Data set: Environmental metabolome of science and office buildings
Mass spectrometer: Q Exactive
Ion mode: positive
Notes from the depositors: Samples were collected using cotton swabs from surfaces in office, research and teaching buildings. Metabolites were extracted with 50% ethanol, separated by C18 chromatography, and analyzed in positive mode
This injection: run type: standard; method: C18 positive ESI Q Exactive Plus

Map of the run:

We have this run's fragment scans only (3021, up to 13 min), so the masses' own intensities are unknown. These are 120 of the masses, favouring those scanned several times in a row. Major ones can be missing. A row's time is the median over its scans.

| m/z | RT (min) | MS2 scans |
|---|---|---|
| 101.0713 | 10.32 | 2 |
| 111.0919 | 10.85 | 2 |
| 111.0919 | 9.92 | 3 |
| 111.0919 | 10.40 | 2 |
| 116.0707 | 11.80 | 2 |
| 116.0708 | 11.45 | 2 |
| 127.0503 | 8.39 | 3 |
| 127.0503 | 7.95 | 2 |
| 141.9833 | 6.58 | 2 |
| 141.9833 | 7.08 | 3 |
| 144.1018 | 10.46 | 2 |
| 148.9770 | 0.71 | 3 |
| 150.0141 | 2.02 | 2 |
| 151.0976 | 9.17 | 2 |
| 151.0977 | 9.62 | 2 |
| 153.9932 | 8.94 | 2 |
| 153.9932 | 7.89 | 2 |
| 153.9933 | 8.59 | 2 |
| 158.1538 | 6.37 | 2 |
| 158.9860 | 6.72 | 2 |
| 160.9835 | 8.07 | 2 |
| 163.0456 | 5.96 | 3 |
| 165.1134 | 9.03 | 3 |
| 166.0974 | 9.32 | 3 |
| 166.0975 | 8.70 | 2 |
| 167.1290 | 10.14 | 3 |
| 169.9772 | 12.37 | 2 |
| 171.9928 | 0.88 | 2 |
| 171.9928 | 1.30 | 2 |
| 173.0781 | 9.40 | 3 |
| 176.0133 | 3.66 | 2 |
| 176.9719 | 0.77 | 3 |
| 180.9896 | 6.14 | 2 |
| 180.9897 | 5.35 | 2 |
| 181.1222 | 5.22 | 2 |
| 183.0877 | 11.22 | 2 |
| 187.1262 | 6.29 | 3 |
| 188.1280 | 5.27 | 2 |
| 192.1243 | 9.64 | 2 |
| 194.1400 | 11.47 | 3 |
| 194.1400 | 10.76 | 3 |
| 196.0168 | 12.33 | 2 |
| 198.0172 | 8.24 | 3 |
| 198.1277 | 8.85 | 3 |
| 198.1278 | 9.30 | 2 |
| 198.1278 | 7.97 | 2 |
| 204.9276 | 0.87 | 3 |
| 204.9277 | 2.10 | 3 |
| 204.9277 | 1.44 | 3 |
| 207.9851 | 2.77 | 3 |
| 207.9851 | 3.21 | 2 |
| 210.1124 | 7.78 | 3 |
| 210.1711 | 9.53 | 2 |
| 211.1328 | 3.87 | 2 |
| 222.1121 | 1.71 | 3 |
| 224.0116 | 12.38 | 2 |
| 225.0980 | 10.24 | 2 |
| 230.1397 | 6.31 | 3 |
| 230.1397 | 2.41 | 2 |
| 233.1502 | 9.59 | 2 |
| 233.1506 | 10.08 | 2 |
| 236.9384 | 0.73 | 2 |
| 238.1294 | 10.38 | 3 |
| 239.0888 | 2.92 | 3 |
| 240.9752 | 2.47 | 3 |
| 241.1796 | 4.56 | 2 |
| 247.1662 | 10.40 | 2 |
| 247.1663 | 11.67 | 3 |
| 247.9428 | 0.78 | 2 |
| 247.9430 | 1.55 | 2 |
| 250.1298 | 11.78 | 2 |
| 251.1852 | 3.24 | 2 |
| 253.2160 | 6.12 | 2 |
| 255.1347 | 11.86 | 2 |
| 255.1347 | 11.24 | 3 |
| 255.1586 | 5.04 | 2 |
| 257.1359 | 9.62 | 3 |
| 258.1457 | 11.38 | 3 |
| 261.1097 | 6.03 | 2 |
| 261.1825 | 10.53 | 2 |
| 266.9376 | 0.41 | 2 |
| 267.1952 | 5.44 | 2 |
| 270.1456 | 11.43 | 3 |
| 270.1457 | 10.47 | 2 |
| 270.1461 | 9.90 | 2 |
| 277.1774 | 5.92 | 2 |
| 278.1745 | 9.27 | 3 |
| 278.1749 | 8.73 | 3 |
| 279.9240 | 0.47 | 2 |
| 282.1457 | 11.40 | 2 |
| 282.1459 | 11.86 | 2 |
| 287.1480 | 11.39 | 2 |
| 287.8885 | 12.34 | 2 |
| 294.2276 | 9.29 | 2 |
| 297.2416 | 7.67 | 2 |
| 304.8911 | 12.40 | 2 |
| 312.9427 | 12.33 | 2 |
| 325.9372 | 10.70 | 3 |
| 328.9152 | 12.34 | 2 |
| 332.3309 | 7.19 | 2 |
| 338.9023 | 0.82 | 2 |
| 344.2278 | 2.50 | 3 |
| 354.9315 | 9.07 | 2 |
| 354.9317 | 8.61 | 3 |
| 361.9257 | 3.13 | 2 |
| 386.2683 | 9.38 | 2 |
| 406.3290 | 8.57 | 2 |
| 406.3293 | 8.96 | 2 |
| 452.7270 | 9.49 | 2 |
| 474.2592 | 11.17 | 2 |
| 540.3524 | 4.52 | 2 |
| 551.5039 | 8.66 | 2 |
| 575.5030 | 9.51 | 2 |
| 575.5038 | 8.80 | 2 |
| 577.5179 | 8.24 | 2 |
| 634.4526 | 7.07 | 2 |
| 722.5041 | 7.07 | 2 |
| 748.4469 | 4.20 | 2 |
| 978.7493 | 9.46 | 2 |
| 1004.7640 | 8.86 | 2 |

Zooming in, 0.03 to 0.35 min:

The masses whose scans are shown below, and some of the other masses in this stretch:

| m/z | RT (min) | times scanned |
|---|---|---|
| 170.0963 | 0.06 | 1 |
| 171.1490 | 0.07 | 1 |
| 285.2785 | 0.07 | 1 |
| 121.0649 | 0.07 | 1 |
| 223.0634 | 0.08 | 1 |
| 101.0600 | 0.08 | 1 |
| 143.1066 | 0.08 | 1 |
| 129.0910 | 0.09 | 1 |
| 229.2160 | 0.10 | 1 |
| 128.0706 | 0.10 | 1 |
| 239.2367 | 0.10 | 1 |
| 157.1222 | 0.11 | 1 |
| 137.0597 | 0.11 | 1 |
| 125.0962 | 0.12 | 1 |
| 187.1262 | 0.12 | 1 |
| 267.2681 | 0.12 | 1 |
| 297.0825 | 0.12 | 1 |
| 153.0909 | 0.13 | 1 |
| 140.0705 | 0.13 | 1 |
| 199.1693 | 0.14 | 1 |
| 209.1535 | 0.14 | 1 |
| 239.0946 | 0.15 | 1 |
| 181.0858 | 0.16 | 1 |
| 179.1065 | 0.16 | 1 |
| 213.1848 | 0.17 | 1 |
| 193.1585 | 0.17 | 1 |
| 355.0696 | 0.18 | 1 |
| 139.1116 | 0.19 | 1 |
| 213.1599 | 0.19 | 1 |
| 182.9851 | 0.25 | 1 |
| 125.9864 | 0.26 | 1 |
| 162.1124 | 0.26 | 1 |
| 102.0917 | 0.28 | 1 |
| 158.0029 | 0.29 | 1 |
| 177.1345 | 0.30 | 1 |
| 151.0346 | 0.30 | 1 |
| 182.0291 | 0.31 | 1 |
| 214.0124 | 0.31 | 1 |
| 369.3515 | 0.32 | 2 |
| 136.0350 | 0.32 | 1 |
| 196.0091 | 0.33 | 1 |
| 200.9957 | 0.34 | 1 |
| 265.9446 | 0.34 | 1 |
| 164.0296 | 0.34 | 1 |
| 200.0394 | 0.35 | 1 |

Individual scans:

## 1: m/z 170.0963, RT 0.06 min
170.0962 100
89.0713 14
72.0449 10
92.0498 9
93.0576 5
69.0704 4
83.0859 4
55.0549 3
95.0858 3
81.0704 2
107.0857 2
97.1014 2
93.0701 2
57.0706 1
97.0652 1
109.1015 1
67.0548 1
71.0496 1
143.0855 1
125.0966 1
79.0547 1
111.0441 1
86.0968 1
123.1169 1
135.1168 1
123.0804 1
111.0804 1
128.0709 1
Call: Tentative composition C12H12N+.

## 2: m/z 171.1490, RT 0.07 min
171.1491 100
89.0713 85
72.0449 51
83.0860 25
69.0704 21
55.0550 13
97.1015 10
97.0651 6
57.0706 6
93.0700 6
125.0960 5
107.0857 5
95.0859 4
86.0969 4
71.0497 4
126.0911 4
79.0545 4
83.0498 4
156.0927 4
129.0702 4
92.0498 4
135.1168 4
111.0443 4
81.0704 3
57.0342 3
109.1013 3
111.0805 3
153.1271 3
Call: Tentatively 3-Cyclohexyl-1,1-dimethylurea, CN(C)C(=O)NC1CCCCC1 or a related isomer (C9H18N2O, [M+H]+). (p = 0.55).
Chance of each structure for C9H18N2O [M+H]+: 3-Cyclohexyl-1,1-dimethylurea, CN(C)C(=O)NC1CCCCC1 0.44 | something else 0.56
Peak assignments: m/z 171.1491 precursor | m/z 126.0911 C7H12NO+ (C2H7N lost) | m/z 125.0960 C8H13O+ (CH6N2 lost) | m/z 107.0857 C8H11+ | m/z 97.1015 C7H13+ (C2H6N2O lost) | m/z 97.0651 C6H9O+ (C3H10N2 lost) | m/z 95.0859 C7H11+ (C2H8N2O lost) | m/z 93.0700 C7H9+ | m/z 92.0498 C6H6N+ | m/z 89.0713 C3H9N2O+ (C6H10 lost) | m/z 86.0969 C5H12N+ (C4H7NO lost) | m/z 83.0860 C6H11+ (C3H8N2O lost) | m/z 83.0498 C5H7O+ (C4H12N2 lost) | m/z 81.0704 C6H9+ (C3H10N2O lost) | m/z 79.0545 C6H7+ | m/z 72.0449 C3H6NO+ (C6H13N lost) | m/z 71.0497 C4H7O+ | m/z 69.0704 C5H9+ | m/z 57.0706 C4H9+ | m/z 55.0550 C4H7+

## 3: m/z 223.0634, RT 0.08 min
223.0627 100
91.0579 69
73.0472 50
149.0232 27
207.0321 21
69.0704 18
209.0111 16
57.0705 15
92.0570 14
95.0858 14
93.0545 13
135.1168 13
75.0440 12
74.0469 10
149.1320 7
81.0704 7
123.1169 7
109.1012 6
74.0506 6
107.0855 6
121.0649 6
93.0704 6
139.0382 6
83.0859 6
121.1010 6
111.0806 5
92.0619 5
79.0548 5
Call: Low-mass fragments fit 121.0649 C8H9O+, 111.0806 C7H11O+, 107.0855 C8H11+, 95.0858 C7H11+, 93.0704 C7H9+, 93.0545 C3H9O3+, 83.0859 C6H11+, 81.0704 C6H9+, 79.0548 C6H7+, 75.0440 C3H7O2+, 69.0704 C5H9+, 57.0705 C4H9+.

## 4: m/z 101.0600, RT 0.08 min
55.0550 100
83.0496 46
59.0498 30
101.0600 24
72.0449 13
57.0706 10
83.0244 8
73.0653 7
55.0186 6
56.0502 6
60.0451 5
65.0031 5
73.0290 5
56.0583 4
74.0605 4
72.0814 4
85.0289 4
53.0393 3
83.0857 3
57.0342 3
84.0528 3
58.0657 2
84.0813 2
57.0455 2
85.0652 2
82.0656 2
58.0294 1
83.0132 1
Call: [M+H]+ of C5H8O2; probably 5-valerolactone, O=C1CCCCO1 or a near isomer. (p = 0.73). Likely class: Lactones.
Chance of each structure for C5H8O2 [M+H]+: 5-valerolactone, O=C1CCCCO1 0.48 | Gamma-Valerolactone, CC1CCC(=O)O1 0.04 | something else 0.48
Peak assignments: m/z 101.0600 precursor | m/z 83.0496 C5H7O+ (H2O lost) | m/z 73.0653 C4H9O+ (CO lost) | m/z 73.0290 C3H5O2+ (C2H4 lost) | m/z 59.0498 C3H7O+ (C2H2O lost) | m/z 57.0706 C4H9+ (CO2 lost) | m/z 55.0550 C4H7+ (CH2O2 lost) | m/z 55.0186 C3H3O+ (C2H6O lost)

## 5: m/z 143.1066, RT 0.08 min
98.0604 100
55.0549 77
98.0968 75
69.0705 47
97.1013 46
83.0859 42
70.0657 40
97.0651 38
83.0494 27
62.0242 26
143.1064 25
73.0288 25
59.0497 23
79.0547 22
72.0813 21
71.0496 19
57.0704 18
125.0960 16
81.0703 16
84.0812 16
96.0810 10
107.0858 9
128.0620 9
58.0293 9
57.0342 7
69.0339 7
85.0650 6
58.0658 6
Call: Neutral losses: H2O to 125.0960, CH2O2 to 97.1013, C2H6O to 97.0651, C2H4O2 to 83.0859. Low-mass fragments fit 98.0968 C6H12N+, 98.0604 C5H8NO+, 97.1013 C7H13+, 97.0651 C6H9O+, 96.0810 C6H10N+, 85.0650 C5H9O+, 84.0812 C5H10N+, 83.0859 C6H11+, 83.0494 C5H7O+, 81.0703 C6H9+, 73.0288 C3H5O2+, 72.0813 C4H10N+, 71.0496 C4H7O+, 70.0657 C4H8N+, 69.0705 C5H9+, 69.0339 C4H5O+, 59.0497 C3H7O+, 57.0704 C4H9+, 57.0342 C3H5O+, 55.0549 C4H7+. Possible markers: 84.0812 (lysine or pipecolate immonium), 70.0657 (proline immonium).

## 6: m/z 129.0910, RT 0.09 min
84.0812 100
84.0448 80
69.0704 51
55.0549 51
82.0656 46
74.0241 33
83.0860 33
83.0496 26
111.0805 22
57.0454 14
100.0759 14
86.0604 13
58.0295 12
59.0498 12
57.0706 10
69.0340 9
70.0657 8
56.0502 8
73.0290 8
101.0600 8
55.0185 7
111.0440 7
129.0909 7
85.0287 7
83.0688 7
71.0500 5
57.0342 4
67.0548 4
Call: Neutral losses: H2O to 111.0805, CH2O2 to 83.0860, C2H6O to 83.0496, C2H4O2 to 69.0704. Low-mass fragments fit 111.0805 C7H11O+, 101.0600 C5H9O2+, 100.0759 C5H10NO+, 86.0604 C4H8NO+, 85.0287 C4H5O2+, 84.0812 C5H10N+, 84.0448 C4H6NO+, 83.0860 C6H11+, 83.0496 C5H7O+, 82.0656 C5H8N+, 73.0290 C3H5O2+, 70.0657 C4H8N+, 69.0704 C5H9+, 69.0340 C4H5O+, 59.0498 C3H7O+, 58.0295 C2H4NO+, 57.0706 C4H9+, 57.0454 C2H5N2+, 56.0502 C3H6N+, 55.0549 C4H7+, 55.0185 C3H3O+. Possible markers: 84.0812 (lysine or pipecolate immonium), 84.0448 (glutamate or glutamine fragment).

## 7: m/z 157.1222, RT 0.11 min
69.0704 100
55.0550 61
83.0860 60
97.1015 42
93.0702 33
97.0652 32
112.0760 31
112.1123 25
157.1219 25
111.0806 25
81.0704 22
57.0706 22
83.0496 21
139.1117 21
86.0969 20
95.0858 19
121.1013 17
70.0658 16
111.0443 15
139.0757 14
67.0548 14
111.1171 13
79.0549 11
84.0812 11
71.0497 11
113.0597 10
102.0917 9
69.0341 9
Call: Neutral losses: H2O to 139.1117, 2 H2O to 121.1013, C2H6O to 111.0806, C2H4O2 to 97.1015. Low-mass fragments fit 112.1123 C7H14N+, 112.0760 C6H10NO+, 111.1171 C8H15+, 111.0806 C7H11O+, 102.0917 C5H12NO+, 97.1015 C7H13+, 97.0652 C6H9O+, 95.0858 C7H11+, 86.0969 C5H12N+, 84.0812 C5H10N+, 83.0860 C6H11+, 83.0496 C5H7O+, 81.0704 C6H9+, 71.0497 C4H7O+, 69.0704 C5H9+, 69.0341 C4H5O+, 67.0548 C5H7+, 57.0706 C4H9+, 55.0550 C4H7+. Possible markers: 86.0969 (leucine or isoleucine immonium).

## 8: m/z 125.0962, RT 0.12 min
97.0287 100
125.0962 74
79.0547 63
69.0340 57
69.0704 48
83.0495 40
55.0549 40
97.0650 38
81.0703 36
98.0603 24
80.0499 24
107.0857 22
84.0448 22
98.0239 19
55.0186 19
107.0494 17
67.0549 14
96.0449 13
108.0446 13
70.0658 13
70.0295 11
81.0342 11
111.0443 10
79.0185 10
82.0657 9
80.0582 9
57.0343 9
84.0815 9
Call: Neutral losses: C2H4 to 97.0650, C3H6 to 83.0495, C2H6O to 79.0547, C4H8 to 69.0340. Low-mass fragments fit 107.0857 C8H11+, 97.0650 C6H9O+, 84.0815 C5H10N+, 83.0495 C5H7O+, 82.0657 C5H8N+, 81.0703 C6H9+, 81.0342 C5H5O+, 80.0499 C5H6N+, 79.0547 C6H7+, 70.0658 C4H8N+, 69.0704 C5H9+, 69.0340 C4H5O+, 67.0549 C5H7+, 57.0343 C3H5O+, 55.0549 C4H7+, 55.0186 C3H3O+.

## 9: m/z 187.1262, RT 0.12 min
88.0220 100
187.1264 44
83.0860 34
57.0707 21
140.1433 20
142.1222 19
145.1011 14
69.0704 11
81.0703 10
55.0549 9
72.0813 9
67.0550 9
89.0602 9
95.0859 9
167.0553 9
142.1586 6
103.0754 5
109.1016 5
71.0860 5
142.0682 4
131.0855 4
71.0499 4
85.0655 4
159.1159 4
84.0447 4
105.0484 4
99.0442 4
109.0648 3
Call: Reads as inorganic or metal-containing ion. This scan alone may not settle the call. (p = 0.74)

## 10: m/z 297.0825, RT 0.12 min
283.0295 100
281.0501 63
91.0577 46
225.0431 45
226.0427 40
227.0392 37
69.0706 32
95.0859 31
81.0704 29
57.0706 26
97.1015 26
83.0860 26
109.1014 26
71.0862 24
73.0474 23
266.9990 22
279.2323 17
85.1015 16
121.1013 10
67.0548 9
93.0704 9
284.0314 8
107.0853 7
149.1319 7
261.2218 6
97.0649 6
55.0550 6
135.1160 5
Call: Reads as metal adduct ion. This scan alone may not settle the call. (p = 0.78)

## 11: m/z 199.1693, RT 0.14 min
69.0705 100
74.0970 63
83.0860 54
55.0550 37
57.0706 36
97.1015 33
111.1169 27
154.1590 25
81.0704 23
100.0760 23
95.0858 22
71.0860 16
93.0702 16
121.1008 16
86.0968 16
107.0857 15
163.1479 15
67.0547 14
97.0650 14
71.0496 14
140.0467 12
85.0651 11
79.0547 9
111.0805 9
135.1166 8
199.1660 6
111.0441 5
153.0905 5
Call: Neutral losses: 2 H2O to 163.1479. Low-mass fragments fit 154.1590 C10H20N+, 111.1169 C8H15+, 111.0805 C7H11O+, 97.1015 C7H13+, 97.0650 C6H9O+, 95.0858 C7H11+, 85.0651 C5H9O+, 83.0860 C6H11+, 81.0704 C6H9+, 71.0860 C5H11+, 71.0496 C4H7O+, 69.0705 C5H9+, 67.0547 C5H7+, 57.0706 C4H9+, 55.0550 C4H7+.

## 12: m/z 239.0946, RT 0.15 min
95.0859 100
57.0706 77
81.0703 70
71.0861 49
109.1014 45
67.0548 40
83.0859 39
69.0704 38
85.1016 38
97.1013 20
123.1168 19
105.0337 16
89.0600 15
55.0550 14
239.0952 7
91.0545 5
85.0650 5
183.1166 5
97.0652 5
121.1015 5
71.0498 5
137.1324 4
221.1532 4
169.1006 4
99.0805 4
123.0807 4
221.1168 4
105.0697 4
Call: Candidate ion formulas, none certain: C9H19O5S+, score 0.88. The first would be C9H18O5S as [M+H]+. Under C9H19O5S+: assigned product ions: 123.1168 C9H15+, 121.1015 C9H13+, 109.1014 C8H13+, 105.0337 C7H5O+, 97.1013 C7H13+, 97.0652 C6H9O+, 95.0859 C7H11+, 91.0545 C7H7+, 89.0600 C4H9O2+, 85.1016 C6H13+, 85.0650 C5H9O+, 83.0859 C6H11+, 81.0703 C6H9+, 71.0861 C5H11+, 71.0498 C4H7O+, 69.0704 C5H9+, 67.0548 C5H7+, 57.0706 C4H9+, 55.0550 C4H7+.

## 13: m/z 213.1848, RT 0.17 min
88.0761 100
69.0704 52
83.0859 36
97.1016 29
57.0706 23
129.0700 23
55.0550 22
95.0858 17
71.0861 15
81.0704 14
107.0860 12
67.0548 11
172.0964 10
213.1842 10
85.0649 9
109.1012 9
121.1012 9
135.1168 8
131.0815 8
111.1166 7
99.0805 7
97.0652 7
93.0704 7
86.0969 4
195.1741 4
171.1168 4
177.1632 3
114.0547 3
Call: The ion is C13H25O2+. (p = 0.99).
Peak assignments: m/z 213.1842 precursor | m/z 135.1168 C10H15+ | m/z 111.1166 C8H15+ | m/z 109.1012 C8H13+ | m/z 107.0860 C8H11+ | m/z 99.0805 C6H11O+ | m/z 97.1016 C7H13+ | m/z 97.0652 C6H9O+ | m/z 95.0858 C7H11+ | m/z 93.0704 C7H9+ | m/z 85.0649 C5H9O+ | m/z 83.0859 C6H11+ | m/z 81.0704 C6H9+ | m/z 71.0861 C5H11+ | m/z 69.0704 C5H9+ | m/z 67.0548 C5H7+ | m/z 57.0706 C4H9+ | m/z 55.0550 C4H7+

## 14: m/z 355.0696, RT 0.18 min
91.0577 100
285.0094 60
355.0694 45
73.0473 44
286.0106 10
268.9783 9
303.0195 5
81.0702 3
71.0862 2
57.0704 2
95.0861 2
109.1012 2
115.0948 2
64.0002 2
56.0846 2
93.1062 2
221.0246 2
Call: Reads as siloxane background ion. (p = 0.95)

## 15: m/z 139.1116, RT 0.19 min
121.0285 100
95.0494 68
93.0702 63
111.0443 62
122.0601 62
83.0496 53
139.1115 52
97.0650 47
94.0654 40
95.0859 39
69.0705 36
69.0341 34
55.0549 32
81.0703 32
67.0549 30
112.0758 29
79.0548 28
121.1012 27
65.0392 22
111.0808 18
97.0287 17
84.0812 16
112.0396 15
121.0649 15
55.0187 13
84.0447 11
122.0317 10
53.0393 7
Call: Neutral losses: H2O to 121.1012, C3H6 to 97.0650, C2H6O to 93.0702, C4H8 to 83.0496. Low-mass fragments fit 121.1012 C9H13+, 111.0808 C7H11O+, 97.0650 C6H9O+, 95.0859 C7H11+, 95.0494 C6H7O+, 94.0654 C6H8N+, 93.0702 C7H9+, 84.0812 C5H10N+, 83.0496 C5H7O+, 81.0703 C6H9+, 79.0548 C6H7+, 69.0705 C5H9+, 69.0341 C4H5O+, 67.0549 C5H7+, 65.0392 C5H5+, 55.0549 C4H7+, 55.0187 C3H3O+, 53.0393 C4H5+. Possible markers: 84.0812 (lysine or pipecolate immonium).

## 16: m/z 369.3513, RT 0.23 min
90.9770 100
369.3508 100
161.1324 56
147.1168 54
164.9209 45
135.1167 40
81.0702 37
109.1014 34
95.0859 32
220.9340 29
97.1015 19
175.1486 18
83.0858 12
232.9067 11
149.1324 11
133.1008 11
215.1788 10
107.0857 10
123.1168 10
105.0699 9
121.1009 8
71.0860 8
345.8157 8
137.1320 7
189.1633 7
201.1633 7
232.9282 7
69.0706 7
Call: The ion is C27H45+. (p = 1.00).
Peak assignments: m/z 369.3508 precursor | m/z 215.1788 C16H23+ | m/z 201.1633 C15H21+ | m/z 189.1633 C14H21+ | m/z 175.1486 C13H19+ | m/z 161.1324 C12H17+ | m/z 149.1324 C11H17+ | m/z 147.1168 C11H15+ | m/z 137.1320 C10H17+ | m/z 135.1167 C10H15+ | m/z 133.1008 C10H13+ | m/z 123.1168 C9H15+ | m/z 121.1009 C9H13+ | m/z 109.1014 C8H13+ | m/z 107.0857 C8H11+ | m/z 105.0699 C8H9+ | m/z 97.1015 C7H13+ | m/z 95.0859 C7H11+ | m/z 83.0858 C6H11+ | m/z 81.0702 C6H9+ | m/z 71.0860 C5H11+ | m/z 69.0706 C5H9+

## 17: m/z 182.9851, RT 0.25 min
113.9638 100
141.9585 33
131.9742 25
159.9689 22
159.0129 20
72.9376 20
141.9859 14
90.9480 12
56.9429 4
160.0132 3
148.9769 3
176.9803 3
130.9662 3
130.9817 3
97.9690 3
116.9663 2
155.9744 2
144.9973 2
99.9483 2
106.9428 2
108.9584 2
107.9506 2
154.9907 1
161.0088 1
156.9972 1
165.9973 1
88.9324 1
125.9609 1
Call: Reads as inorganic or metal-containing ion. (p = 0.80)

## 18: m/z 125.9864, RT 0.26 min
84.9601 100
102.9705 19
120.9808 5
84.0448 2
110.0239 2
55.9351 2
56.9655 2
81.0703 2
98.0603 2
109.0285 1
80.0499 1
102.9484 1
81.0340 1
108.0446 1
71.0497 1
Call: Likely calcium adduct ion: CaC3H4NO2+. (p = 0.65)

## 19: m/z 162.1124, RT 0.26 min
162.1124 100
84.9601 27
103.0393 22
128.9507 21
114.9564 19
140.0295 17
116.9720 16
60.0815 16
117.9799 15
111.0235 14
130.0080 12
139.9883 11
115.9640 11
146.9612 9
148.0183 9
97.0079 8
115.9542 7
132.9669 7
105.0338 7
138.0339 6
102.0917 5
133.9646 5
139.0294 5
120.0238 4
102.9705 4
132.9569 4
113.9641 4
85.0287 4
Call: The ion is C7H16NO3+.

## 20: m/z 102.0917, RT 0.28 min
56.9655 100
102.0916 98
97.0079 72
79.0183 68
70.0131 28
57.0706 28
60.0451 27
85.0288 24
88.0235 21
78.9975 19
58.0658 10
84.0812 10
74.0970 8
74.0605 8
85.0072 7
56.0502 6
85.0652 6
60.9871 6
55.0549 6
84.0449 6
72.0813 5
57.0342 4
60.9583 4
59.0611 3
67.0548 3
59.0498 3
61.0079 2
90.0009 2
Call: The ion is C5H12NO+. Some main peaks are unassigned, so the spectrum may be mixed.

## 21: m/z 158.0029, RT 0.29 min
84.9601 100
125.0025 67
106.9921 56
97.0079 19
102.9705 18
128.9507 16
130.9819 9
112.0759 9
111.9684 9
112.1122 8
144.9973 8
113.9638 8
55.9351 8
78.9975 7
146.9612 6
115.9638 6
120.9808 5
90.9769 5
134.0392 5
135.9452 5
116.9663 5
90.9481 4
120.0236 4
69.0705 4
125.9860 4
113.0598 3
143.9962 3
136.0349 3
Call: No confident match or formula.

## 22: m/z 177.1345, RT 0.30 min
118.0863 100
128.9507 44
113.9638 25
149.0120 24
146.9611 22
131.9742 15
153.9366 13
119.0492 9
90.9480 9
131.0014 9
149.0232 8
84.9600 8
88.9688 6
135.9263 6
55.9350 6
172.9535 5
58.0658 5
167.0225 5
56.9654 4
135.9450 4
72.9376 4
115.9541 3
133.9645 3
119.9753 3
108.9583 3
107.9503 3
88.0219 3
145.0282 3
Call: Tentative composition C6H17N4O2+. The call may need more than this one scan. Some main peaks are unassigned, so the spectrum may be mixed.

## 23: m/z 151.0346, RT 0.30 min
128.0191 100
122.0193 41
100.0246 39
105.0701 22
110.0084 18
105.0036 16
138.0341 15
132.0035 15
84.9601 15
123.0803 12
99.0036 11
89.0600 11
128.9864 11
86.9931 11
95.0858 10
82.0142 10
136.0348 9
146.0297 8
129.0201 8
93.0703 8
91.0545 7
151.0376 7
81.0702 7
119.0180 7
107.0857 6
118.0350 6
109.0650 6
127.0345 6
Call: Likely magnesium adduct ion: MgC5H7N2O2+. This scan alone may not settle the call. (p = 0.74)

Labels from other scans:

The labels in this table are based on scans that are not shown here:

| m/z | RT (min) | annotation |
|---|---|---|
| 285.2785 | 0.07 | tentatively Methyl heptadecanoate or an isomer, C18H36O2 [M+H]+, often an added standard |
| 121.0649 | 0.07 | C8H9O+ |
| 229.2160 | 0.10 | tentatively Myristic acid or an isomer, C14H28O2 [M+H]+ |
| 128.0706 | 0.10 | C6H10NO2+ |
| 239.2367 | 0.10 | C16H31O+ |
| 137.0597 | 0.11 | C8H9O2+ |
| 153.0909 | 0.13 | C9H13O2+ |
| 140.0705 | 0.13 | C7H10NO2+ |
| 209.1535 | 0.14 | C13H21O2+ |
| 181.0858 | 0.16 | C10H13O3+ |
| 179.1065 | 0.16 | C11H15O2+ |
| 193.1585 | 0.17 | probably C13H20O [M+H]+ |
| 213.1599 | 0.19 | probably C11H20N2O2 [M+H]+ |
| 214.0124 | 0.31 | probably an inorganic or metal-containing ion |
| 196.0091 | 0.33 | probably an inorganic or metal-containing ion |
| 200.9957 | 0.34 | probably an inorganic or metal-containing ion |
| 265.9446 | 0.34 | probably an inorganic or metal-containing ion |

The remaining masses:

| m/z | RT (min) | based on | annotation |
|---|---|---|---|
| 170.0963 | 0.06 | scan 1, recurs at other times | tentatively C12H12N+ (perhaps background, or a peak's tail) |
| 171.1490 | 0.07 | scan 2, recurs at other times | tentatively 3-Cyclohexyl-1,1-dimethylurea or an isomer, C9H18N2O [M+H]+ (perhaps background, or a peak's tail) |
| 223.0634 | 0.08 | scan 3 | unknown |
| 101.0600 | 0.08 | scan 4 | likely 5-valerolactone or an isomer, C5H8O2 [M+H]+ |
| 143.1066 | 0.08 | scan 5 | unknown |
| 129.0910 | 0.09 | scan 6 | unknown |
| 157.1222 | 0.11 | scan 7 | unknown |
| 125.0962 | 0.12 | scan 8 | unknown |
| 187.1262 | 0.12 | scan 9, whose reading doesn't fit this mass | unknown |
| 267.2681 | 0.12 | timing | probably [M+H-H2O]+ of the molecule that gives 285.2785 (tentatively Methyl heptadecanoate or an isomer), often an added standard |
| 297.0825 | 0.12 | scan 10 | probably a metal adduct ion |
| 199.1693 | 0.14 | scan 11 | unknown |
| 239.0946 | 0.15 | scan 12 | unknown |
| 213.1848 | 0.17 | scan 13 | C13H25O2+ |
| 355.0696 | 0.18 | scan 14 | probably a siloxane background ion |
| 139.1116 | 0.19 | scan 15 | unknown |
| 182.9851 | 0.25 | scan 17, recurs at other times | probably an inorganic or metal-containing ion (perhaps background, or a peak's tail) |
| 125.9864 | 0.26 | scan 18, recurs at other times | probably a calcium adduct ion (perhaps background, or a peak's tail) |
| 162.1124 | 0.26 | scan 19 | probably C7H16NO3+ |
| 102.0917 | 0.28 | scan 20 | probably C5H12NO+ (the spectrum may be mixed) |
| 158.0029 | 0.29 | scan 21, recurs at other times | unknown (perhaps background, or a peak's tail) |
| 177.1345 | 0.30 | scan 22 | tentatively C6H17N4O2+ (the spectrum may be mixed) |
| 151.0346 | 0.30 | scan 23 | probably a magnesium adduct ion |
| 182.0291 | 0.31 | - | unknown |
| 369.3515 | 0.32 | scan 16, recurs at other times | C27H45+ (perhaps background, or a peak's tail) |
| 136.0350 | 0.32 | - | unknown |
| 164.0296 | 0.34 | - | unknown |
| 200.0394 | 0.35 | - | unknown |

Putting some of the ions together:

- At 0.07 min, 2 masses probably come from one molecule, tentatively Methyl heptadecanoate or an isomer (C18H36O2), often an added standard: 285.2785 [M+H]+ and 267.2681 [M+H-H2O]+.